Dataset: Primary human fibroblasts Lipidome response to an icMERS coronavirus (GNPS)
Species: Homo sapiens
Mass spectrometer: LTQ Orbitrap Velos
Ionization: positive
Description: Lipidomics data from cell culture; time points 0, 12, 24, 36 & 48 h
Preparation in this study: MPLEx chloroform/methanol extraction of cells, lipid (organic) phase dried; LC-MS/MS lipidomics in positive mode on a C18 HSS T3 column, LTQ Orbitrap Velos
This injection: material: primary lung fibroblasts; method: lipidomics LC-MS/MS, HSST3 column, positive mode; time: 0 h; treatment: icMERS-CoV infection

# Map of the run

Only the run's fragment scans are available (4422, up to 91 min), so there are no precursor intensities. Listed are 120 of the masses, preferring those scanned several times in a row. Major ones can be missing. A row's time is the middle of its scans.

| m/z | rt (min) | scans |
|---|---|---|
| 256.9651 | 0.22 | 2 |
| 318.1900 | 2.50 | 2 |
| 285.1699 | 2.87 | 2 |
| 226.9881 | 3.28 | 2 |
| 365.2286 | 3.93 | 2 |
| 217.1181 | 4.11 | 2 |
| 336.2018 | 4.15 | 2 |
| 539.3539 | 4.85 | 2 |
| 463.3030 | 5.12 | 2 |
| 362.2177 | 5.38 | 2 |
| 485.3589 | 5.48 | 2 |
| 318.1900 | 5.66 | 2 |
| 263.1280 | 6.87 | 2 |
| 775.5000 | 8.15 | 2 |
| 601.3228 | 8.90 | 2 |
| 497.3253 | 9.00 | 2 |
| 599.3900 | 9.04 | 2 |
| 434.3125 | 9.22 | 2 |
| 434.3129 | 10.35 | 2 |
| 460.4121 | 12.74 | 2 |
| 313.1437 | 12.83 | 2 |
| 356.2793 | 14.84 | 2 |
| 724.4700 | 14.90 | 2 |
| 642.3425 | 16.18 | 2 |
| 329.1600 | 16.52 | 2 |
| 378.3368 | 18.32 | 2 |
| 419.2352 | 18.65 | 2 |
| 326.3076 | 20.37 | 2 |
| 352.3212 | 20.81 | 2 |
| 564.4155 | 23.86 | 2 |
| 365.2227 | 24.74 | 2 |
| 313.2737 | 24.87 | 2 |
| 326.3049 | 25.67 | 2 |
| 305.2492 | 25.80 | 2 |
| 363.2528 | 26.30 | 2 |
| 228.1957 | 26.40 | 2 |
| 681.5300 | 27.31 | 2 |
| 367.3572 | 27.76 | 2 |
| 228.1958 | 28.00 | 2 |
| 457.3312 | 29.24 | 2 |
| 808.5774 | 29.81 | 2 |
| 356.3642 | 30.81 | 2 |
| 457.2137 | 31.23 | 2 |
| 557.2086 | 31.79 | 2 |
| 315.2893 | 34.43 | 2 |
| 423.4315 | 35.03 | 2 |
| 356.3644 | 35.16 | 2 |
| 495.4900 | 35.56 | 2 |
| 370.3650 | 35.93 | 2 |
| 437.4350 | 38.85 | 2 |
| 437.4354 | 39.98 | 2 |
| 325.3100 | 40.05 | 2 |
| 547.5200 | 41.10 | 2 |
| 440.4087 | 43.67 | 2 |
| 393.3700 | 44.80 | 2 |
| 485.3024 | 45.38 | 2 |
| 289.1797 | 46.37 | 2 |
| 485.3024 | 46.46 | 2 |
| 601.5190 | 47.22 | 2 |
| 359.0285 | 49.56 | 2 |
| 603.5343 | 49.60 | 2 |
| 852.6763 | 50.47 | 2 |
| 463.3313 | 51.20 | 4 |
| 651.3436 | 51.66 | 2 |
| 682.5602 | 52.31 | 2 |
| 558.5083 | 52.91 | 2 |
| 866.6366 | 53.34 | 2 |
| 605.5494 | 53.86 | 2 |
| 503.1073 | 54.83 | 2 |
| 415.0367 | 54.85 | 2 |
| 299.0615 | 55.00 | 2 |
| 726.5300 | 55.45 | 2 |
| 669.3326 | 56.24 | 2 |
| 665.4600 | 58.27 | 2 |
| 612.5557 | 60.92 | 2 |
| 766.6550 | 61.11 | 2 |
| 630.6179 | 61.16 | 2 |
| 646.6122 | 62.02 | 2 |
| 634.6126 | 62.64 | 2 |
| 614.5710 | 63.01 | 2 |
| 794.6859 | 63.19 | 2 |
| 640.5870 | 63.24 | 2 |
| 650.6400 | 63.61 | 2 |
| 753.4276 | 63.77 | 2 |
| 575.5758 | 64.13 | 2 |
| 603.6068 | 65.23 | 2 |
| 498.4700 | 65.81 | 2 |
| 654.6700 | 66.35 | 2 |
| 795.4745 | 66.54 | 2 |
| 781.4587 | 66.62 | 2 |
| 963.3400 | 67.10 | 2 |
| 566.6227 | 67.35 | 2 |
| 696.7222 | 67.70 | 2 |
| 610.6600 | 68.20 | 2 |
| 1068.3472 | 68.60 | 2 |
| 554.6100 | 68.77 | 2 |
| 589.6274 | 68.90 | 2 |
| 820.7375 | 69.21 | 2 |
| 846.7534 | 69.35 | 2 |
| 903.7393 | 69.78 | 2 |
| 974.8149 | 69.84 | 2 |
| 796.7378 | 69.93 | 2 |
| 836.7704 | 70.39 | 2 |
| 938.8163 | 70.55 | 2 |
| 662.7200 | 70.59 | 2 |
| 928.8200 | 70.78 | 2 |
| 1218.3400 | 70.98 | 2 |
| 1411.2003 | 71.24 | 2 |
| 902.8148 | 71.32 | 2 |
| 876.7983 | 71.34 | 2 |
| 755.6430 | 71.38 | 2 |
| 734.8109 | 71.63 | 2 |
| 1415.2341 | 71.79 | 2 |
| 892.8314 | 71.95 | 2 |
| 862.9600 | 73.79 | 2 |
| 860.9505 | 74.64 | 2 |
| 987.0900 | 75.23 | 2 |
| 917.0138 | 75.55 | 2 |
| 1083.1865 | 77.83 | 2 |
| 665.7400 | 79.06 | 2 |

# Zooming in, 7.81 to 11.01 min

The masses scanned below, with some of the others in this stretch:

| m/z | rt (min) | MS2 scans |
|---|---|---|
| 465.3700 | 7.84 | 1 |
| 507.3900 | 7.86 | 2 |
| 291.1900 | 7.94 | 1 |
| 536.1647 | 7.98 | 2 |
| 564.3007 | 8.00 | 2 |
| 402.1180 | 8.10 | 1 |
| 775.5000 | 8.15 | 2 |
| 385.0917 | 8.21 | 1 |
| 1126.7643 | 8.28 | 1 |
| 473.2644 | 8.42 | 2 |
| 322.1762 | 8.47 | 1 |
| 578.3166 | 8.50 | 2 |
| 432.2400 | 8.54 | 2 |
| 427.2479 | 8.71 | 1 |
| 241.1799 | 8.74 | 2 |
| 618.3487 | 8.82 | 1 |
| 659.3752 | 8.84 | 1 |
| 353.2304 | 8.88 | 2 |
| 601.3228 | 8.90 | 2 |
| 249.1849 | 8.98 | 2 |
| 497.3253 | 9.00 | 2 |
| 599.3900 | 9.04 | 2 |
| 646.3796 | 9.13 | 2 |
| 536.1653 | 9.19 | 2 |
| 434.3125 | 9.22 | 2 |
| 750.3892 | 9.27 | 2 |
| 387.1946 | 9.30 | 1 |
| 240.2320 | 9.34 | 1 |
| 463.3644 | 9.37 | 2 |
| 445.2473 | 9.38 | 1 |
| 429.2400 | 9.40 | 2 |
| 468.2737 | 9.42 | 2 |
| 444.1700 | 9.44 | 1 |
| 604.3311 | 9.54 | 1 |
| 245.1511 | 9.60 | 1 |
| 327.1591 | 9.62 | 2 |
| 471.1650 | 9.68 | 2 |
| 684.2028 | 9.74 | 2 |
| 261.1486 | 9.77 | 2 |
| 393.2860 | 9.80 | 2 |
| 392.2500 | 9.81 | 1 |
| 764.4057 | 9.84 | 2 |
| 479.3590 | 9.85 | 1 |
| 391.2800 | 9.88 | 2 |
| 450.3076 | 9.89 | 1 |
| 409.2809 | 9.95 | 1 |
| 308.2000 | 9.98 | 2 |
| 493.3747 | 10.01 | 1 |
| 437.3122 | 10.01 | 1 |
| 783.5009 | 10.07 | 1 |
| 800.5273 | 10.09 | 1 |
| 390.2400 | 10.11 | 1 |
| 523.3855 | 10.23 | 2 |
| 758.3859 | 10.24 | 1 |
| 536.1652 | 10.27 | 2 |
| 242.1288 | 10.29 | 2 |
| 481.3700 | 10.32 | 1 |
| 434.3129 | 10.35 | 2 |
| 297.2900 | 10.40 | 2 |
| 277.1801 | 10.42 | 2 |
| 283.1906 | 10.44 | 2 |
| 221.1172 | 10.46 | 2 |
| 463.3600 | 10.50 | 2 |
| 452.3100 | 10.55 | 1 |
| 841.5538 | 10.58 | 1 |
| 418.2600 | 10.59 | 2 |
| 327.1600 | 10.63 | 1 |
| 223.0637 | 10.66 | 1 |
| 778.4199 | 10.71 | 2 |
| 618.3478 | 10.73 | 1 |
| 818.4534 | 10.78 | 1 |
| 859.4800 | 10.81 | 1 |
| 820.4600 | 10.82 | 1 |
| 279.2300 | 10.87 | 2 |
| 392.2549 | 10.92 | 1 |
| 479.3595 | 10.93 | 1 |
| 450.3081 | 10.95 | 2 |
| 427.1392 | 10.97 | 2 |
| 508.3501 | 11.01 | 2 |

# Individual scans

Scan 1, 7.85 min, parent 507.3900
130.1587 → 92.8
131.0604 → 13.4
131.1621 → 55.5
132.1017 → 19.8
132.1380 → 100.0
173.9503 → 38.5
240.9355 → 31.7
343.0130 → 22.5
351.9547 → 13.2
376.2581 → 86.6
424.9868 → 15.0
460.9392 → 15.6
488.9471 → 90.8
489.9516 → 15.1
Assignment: Small ions: 132.1380 C7H18NO+, 130.1587 C8H20N+.

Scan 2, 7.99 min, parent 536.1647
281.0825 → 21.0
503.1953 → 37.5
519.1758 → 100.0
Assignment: Reads as siloxane background ion. A better scan would help confirm this.

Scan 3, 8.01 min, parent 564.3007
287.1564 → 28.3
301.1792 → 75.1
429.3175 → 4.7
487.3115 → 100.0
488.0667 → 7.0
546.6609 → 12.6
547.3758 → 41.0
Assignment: The ion is C26H46NO12+. Class: Carboxylic acids and derivatives. A better scan would help confirm this.
Peak assignments: 301.1792 = C19H25O3+; 429.3175 = C24H45O6+

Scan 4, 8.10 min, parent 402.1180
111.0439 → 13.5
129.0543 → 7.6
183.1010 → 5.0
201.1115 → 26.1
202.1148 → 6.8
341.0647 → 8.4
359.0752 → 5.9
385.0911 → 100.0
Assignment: Ion C20H20NO8+, likely [M+NH4]+ of C20H16O8; structure open.
Candidates for C20H16O8 [M+NH4]+, with the chance of each: O=C1OCCOC(=O)c2ccc(cc2)C(=O)OCCOC(=O)c2ccc1cc2: 0.44; O=C1OCCOC(=O)c2cccc(c2)C(=O)OCCOC(=O)c2cccc1c2: 0.16; none of these: 0.40
Peak assignments: 111.0439 = C6H7O2+; 129.0543 = C6H9O3+; 183.1010 = C10H15O3+; 341.0647 = C18H13O7+ loss of C2H7NO; 359.0752 = C18H15O8+ loss of C2H5N; 385.0911 = C20H17O8+ loss of NH3

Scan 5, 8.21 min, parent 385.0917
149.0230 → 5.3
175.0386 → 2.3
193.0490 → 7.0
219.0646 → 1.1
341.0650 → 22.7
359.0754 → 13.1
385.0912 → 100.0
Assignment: [M+H]+ of C20H16O8; a weak lead is O=C1OCCOC(=O)c2ccc(cc2)C(=O)OCCOC(=O)c2ccc1cc2 or something close to it.
Candidates for C20H16O8 [M+H]+, with the chance of each: O=C1OCCOC(=O)c2ccc(cc2)C(=O)OCCOC(=O)c2ccc1cc2: 0.49; O=C1OCCOC(=O)c2cccc(c2)C(=O)OCCOC(=O)c2cccc1c2: 0.05; none of these: 0.46
Peak assignments: 149.0230 = C8H5O3+; 175.0386 = C10H7O3+; 193.0490 = C10H9O4+; 219.0646 = C12H11O4+; 341.0650 = C18H13O7+ loss of C2H4O; 359.0754 = C18H15O8+ loss of C2H2; 385.0912 = C20H17O8+ (precursor)

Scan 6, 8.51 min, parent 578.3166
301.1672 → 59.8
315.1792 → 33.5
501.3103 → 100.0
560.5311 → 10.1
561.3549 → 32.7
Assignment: The ion is C27H48NO12+. A better scan would help confirm this.

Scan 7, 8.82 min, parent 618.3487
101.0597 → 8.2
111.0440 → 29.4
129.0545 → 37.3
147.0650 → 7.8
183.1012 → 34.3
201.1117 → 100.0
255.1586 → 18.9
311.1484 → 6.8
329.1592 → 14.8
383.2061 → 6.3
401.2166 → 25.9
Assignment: Likely (AA-BD)3 cyclic, O=C1CCCCC(=O)OCCCCOC(=O)CCCCC(=O)OCCCCOC(=O)CCCCC(=O)OCCCCO1 (C30H48O12, [M+NH4]+).
Candidates for C30H48O12 [M+NH4]+, with the chance of each: (AA-BD)3 cyclic, O=C1CCCCC(=O)OCCCCOC(=O)CCCCC(=O)OCCCCOC(=O)CCCCC(=O)OCCCCO1: 0.82; none of these: 0.18
Peak assignments: 101.0597 = C5H9O2+; 111.0440 = C6H7O2+; 129.0545 = C6H9O3+; 147.0650 = C6H11O4+; 183.1012 = C10H15O3+; 201.1117 = C10H17O4+; 255.1586 = C14H23O4+; 311.1484 = C16H23O6+; 329.1592 = C16H25O7+; 383.2061 = C20H31O7+; 401.2166 = C20H33O8+

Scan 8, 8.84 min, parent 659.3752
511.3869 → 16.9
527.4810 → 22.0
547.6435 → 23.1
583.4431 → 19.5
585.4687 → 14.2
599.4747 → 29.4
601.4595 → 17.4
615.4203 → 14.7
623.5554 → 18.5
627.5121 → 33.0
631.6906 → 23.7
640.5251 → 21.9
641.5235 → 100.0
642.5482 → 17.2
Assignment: The ion is C32H55N2O12+. This ion alone may not settle the call. Much of the strong signal is not assigned to this ion.

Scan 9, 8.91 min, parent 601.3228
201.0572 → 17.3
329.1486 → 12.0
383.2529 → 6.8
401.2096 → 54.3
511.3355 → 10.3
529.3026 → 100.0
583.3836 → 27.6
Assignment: Elutes with scan 7, and the two masses fit one molecule, C30H48O12, as [M+NH4]+ there and [M+H]+ here. The ion is then C30H49O12+.

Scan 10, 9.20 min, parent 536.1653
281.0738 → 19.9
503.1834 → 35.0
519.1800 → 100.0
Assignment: Reads as siloxane background ion. A better scan would help confirm this.

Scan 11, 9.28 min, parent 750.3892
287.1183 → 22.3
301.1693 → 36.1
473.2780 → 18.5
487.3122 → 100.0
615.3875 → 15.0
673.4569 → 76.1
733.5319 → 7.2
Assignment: The ion is C35H60NO16+. A better scan would help confirm this.

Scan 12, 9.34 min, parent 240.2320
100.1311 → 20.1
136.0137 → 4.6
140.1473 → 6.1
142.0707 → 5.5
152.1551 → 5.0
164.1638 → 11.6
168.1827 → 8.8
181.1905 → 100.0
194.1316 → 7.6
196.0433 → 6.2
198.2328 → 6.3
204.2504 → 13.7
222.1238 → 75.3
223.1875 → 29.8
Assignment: Ion formula probably C15H30NO+. Much of the strong signal is not assigned to this ion.

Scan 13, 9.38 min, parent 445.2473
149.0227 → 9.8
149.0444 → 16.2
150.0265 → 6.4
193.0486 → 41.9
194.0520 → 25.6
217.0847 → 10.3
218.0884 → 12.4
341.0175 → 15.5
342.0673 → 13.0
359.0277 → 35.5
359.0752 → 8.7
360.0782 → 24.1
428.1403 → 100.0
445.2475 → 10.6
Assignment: Reads as siloxane background ion. A better scan would help confirm this.

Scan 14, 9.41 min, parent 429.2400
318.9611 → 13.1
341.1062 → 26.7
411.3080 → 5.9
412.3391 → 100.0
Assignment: Reads as siloxane background ion. A better scan would help confirm this.

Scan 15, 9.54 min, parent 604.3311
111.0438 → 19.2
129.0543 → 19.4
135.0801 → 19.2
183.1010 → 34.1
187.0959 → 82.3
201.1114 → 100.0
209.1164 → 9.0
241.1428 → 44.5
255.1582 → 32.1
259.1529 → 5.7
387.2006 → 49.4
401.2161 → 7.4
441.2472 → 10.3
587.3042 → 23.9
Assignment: Ion formula probably C29H50NO12+.
Peak assignments: 111.0438 = C6H7O2+; 129.0543 = C6H9O3+; 135.0801 = C9H11O+; 183.1010 = C10H15O3+; 187.0959 = C9H15O4+; 201.1114 = C10H17O4+; 209.1164 = C12H17O3+; 241.1428 = C13H21O4+; 255.1582 = C14H23O4+; 259.1529 = C13H23O5+; 387.2006 = C19H31O8+; 401.2161 = C20H33O8+; 441.2472 = C23H37O8+; 587.3042 = C29H47O12+ loss of NH3

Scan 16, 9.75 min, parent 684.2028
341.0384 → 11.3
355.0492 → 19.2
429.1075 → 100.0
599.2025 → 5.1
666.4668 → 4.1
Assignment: Reads as siloxane background ion. A better scan would help confirm this.

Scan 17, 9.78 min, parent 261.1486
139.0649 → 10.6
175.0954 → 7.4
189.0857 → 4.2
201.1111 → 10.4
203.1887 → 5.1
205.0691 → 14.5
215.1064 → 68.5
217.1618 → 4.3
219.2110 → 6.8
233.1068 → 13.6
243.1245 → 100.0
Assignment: The ion is C16H21O3+. A better scan would help confirm this. Much of the strong signal is not assigned to this ion.

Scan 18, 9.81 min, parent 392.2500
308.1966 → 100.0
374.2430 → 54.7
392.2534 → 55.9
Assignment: Formula candidates: C19H35N3NaO4+ 0.10.

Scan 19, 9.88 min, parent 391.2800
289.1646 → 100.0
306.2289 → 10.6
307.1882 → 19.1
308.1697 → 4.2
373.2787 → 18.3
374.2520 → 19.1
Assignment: Mass differences fit NH3 to 374.2520. Formula candidates: C19H39N2O6+ 0.91. Assuming C19H39N2O6+: fragments: 374.2520 C19H36NO6+, 289.1646 C14H25O6+.

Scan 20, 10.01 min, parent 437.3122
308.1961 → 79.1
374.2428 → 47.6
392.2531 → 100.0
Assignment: Ion formula probably C23H41N4O4+.
Peak assignments: 308.1961 = C16H26N3O3+; 374.2428 = C21H32N3O3+; 392.2531 = C21H34N3O4+ loss of C2H7N

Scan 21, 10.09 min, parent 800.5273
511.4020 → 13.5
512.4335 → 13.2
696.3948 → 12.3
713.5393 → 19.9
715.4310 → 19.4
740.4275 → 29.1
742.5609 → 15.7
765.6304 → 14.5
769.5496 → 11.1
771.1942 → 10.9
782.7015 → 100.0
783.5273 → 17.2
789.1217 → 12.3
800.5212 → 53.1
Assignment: Ion formula probably C42H70N7O8+. This ion alone may not settle the call. Much of the strong signal is not assigned to this ion.

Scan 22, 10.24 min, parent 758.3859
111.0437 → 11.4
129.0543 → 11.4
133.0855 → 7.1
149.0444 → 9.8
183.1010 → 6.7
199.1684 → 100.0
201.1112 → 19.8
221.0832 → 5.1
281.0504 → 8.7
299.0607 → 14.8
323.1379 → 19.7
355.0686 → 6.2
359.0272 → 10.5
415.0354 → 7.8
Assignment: Formula candidates: C39H56N3O12+ 0.09.

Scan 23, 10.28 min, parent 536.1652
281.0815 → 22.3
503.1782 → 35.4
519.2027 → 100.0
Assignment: Reads as siloxane background ion. A better scan would help confirm this.

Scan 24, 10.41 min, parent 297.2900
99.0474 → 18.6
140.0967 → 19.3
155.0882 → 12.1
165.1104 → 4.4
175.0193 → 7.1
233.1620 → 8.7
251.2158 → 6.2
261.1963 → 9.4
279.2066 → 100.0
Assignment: The ion is C18H37N2O+. A better scan would help confirm this. Much of the strong signal is not assigned to this ion.

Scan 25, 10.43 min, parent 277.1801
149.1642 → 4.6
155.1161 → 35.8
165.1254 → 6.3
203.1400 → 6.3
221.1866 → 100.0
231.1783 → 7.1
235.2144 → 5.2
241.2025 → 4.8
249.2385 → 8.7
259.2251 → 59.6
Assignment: The ion is C17H25O3+. A better scan would help confirm this. Much of the strong signal is not assigned to this ion.

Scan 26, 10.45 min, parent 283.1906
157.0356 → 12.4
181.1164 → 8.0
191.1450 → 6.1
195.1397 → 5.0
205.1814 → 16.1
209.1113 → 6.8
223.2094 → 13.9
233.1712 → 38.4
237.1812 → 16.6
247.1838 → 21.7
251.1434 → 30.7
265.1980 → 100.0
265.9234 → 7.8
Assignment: Ion formula probably C16H27O4+. A better scan would help confirm this. Much of the strong signal is not assigned to this ion.

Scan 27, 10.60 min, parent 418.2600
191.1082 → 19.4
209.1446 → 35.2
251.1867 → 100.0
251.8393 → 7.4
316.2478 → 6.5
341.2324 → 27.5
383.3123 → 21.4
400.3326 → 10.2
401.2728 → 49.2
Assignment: The ion is C24H36NO5+. A better scan would help confirm this.

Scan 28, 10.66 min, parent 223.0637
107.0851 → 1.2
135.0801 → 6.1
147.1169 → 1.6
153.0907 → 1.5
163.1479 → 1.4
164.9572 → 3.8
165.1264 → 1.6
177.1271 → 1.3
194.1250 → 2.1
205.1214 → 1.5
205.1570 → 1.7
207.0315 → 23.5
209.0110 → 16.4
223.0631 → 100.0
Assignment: Reads as siloxane background ion.

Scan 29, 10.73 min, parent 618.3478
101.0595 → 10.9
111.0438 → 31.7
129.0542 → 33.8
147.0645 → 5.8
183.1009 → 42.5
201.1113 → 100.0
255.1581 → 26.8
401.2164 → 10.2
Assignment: Likely (AA-BD)3 cyclic, O=C1CCCCC(=O)OCCCCOC(=O)CCCCC(=O)OCCCCOC(=O)CCCCC(=O)OCCCCO1 (C30H48O12, [M+NH4]+). Class: Carboxylic acids and derivatives.
Candidates for C30H48O12 [M+NH4]+, with the chance of each: (AA-BD)3 cyclic, O=C1CCCCC(=O)OCCCCOC(=O)CCCCC(=O)OCCCCOC(=O)CCCCC(=O)OCCCCO1: 0.82; none of these: 0.18
Peak assignments: 101.0595 = C5H9O2+; 111.0438 = C6H7O2+; 129.0542 = C6H9O3+; 147.0645 = C6H11O4+; 183.1009 = C10H15O3+; 201.1113 = C10H17O4+; 255.1581 = C14H23O4+; 401.2164 = C20H33O8+

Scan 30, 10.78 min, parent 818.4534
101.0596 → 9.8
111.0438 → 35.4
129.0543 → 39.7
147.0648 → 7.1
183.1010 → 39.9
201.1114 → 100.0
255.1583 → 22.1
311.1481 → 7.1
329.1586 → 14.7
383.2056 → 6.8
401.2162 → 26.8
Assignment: Tentatively O=C1CCCCC(=O)OCCCCOC(=O)CCCCC(=O)OCCCCOC(=O)CCCCC(=O)OCCCCOC(=O)CCCCC(=O)OCCCCO1 (C40H64O16, [M+NH4]+).
Candidates for C40H64O16 [M+NH4]+, with the chance of each: O=C1CCCCC(=O)OCCCCOC(=O)CCCCC(=O)OCCCCOC(=O)CCCCC(=O)OCCCCOC(=O)CCCCC(=O)OCCCCO1: 0.61; none of these: 0.39
Peak assignments: 101.0596 = C5H9O2+; 111.0438 = C6H7O2+; 129.0543 = C6H9O3+; 147.0648 = C6H11O4+; 183.1010 = C10H15O3+; 201.1114 = C10H17O4+; 255.1583 = C14H23O4+; 311.1481 = C16H23O6+; 329.1586 = C16H25O7+; 383.2056 = C20H31O7+; 401.2162 = C20H33O8+

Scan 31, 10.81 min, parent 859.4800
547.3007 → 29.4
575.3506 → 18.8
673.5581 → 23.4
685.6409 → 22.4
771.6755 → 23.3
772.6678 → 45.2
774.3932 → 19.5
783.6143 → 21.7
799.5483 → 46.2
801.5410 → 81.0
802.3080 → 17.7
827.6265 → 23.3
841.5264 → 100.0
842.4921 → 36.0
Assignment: Ion formula probably C42H71N2O16+. This ion alone may not settle the call. Much of the strong signal is not assigned to this ion.

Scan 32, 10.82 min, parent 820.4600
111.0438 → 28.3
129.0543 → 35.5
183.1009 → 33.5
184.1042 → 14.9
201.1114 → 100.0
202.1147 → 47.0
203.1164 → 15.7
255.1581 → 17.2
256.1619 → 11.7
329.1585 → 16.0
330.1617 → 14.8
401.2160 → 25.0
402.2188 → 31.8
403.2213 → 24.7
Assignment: Ion formula probably C40H68NO16+. What was isolated is the M+2 isotope of that ion.

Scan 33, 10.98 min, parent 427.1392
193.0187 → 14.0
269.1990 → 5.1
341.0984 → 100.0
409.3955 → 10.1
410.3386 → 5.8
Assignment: Ion formula probably C23H23O8+. A better scan would help confirm this. Much of the strong signal is not assigned to this ion.

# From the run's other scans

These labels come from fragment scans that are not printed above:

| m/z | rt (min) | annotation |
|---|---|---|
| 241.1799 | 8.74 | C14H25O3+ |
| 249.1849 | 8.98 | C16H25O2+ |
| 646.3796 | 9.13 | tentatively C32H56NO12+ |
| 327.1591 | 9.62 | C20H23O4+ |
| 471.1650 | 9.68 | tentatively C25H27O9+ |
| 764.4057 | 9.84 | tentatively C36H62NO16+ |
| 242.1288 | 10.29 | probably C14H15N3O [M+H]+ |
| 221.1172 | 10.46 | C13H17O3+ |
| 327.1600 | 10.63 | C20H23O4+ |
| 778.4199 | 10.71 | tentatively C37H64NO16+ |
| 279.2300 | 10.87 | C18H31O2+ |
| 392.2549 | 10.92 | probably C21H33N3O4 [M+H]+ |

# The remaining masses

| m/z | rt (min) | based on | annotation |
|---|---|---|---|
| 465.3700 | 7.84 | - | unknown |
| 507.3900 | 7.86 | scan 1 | unknown |
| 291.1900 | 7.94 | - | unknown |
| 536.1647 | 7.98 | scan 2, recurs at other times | probably a siloxane background ion (perhaps background, or a peak's tail) |
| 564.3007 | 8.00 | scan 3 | probably C26H46NO12+ |
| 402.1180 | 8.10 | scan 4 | probably C20H16O8 [M+NH4]+ |
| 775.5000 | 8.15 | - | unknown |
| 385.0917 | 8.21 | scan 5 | tentatively O=C1OCCOC(=O)c2ccc(cc2)C(=O)OCCOC(=O)c2ccc1cc2 or an isomer, C20H16O8 [M+H]+, usually a lab contaminant |
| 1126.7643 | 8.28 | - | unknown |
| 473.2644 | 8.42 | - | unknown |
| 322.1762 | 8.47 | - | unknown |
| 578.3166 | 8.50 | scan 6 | probably C27H48NO12+ |
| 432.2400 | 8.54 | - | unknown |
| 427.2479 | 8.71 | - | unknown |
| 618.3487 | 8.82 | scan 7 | likely (AA-BD)3 cyclic, C30H48O12 [M+NH4]+, usually a lab contaminant |
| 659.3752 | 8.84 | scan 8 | probably C32H55N2O12+ (the spectrum may be mixed) |
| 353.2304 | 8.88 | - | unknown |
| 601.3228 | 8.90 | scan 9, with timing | probably [M+H]+ of the molecule that gives 618.3487 (likely (AA-BD)3 cyclic), usually a lab contaminant |
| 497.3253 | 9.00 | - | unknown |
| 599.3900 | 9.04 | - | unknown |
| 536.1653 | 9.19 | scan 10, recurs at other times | probably a siloxane background ion (perhaps background, or a peak's tail) |
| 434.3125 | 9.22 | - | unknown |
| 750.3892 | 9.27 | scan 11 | probably C35H60NO16+ |
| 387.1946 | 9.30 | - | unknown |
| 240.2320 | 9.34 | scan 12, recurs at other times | tentatively C15H30NO+ (the spectrum may be mixed) (perhaps background, or a peak's tail) |
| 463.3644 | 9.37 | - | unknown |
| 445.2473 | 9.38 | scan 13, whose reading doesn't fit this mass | unknown |
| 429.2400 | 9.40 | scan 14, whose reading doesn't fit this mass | unknown |
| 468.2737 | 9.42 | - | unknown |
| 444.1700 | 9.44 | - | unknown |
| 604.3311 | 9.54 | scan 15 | tentatively C29H50NO12+ |
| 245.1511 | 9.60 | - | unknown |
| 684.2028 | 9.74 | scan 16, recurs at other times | probably a siloxane background ion (perhaps background, or a peak's tail) |
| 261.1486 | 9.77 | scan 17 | probably C16H21O3+ (the spectrum may be mixed) |
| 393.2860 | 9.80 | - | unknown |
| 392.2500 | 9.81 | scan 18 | unknown |
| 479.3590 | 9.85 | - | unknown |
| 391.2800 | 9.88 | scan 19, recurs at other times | unknown (perhaps background, or a peak's tail) |
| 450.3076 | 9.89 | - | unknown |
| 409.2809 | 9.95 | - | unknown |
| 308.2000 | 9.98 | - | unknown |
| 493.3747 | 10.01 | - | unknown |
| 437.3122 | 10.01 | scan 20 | tentatively C23H41N4O4+ |
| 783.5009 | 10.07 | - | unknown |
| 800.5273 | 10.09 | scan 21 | tentatively C42H70N7O8+ (the spectrum may be mixed) |
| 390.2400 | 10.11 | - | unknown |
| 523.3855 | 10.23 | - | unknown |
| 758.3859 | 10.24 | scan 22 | unknown |
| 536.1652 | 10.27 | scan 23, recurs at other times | probably a siloxane background ion (perhaps background, or a peak's tail) |
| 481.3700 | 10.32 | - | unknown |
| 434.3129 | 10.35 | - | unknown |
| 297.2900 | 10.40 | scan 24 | probably C18H37N2O+ (the spectrum may be mixed) |
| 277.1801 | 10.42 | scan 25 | probably C17H25O3+ (the spectrum may be mixed) |
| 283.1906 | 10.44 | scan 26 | tentatively C16H27O4+ (the spectrum may be mixed) |
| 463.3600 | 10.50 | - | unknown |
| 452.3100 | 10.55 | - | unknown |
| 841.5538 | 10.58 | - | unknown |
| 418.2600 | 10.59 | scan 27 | probably C24H36NO5+ |
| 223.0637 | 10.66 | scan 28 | probably a siloxane background ion |
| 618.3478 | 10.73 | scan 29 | likely (AA-BD)3 cyclic, C30H48O12 [M+NH4]+, usually a lab contaminant |
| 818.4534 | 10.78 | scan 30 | tentatively O=C1CCCCC(=O)OCCCCOC(=O)CCCCC(=O)OCCCCOC(=O)CCCCC(=O)OCCCCOC(=O)CCCCC(=O)OCCCCO1, C40H64O16 [M+NH4]+, usually a lab contaminant |
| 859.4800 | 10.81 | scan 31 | tentatively C42H71N2O16+ (the spectrum may be mixed) |
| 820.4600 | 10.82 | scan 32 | perhaps an isotope peak of C40H68NO16+ |
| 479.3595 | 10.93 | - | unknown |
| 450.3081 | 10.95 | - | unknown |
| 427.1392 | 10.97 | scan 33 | tentatively C23H23O8+ (the spectrum may be mixed) |
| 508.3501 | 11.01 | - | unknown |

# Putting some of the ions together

- At 8.82 min, 2 masses probably come from one molecule, likely (AA-BD)3 cyclic (C30H48O12), usually a lab contaminant: 618.3487 [M+NH4]+ and 601.3228 [M+H]+.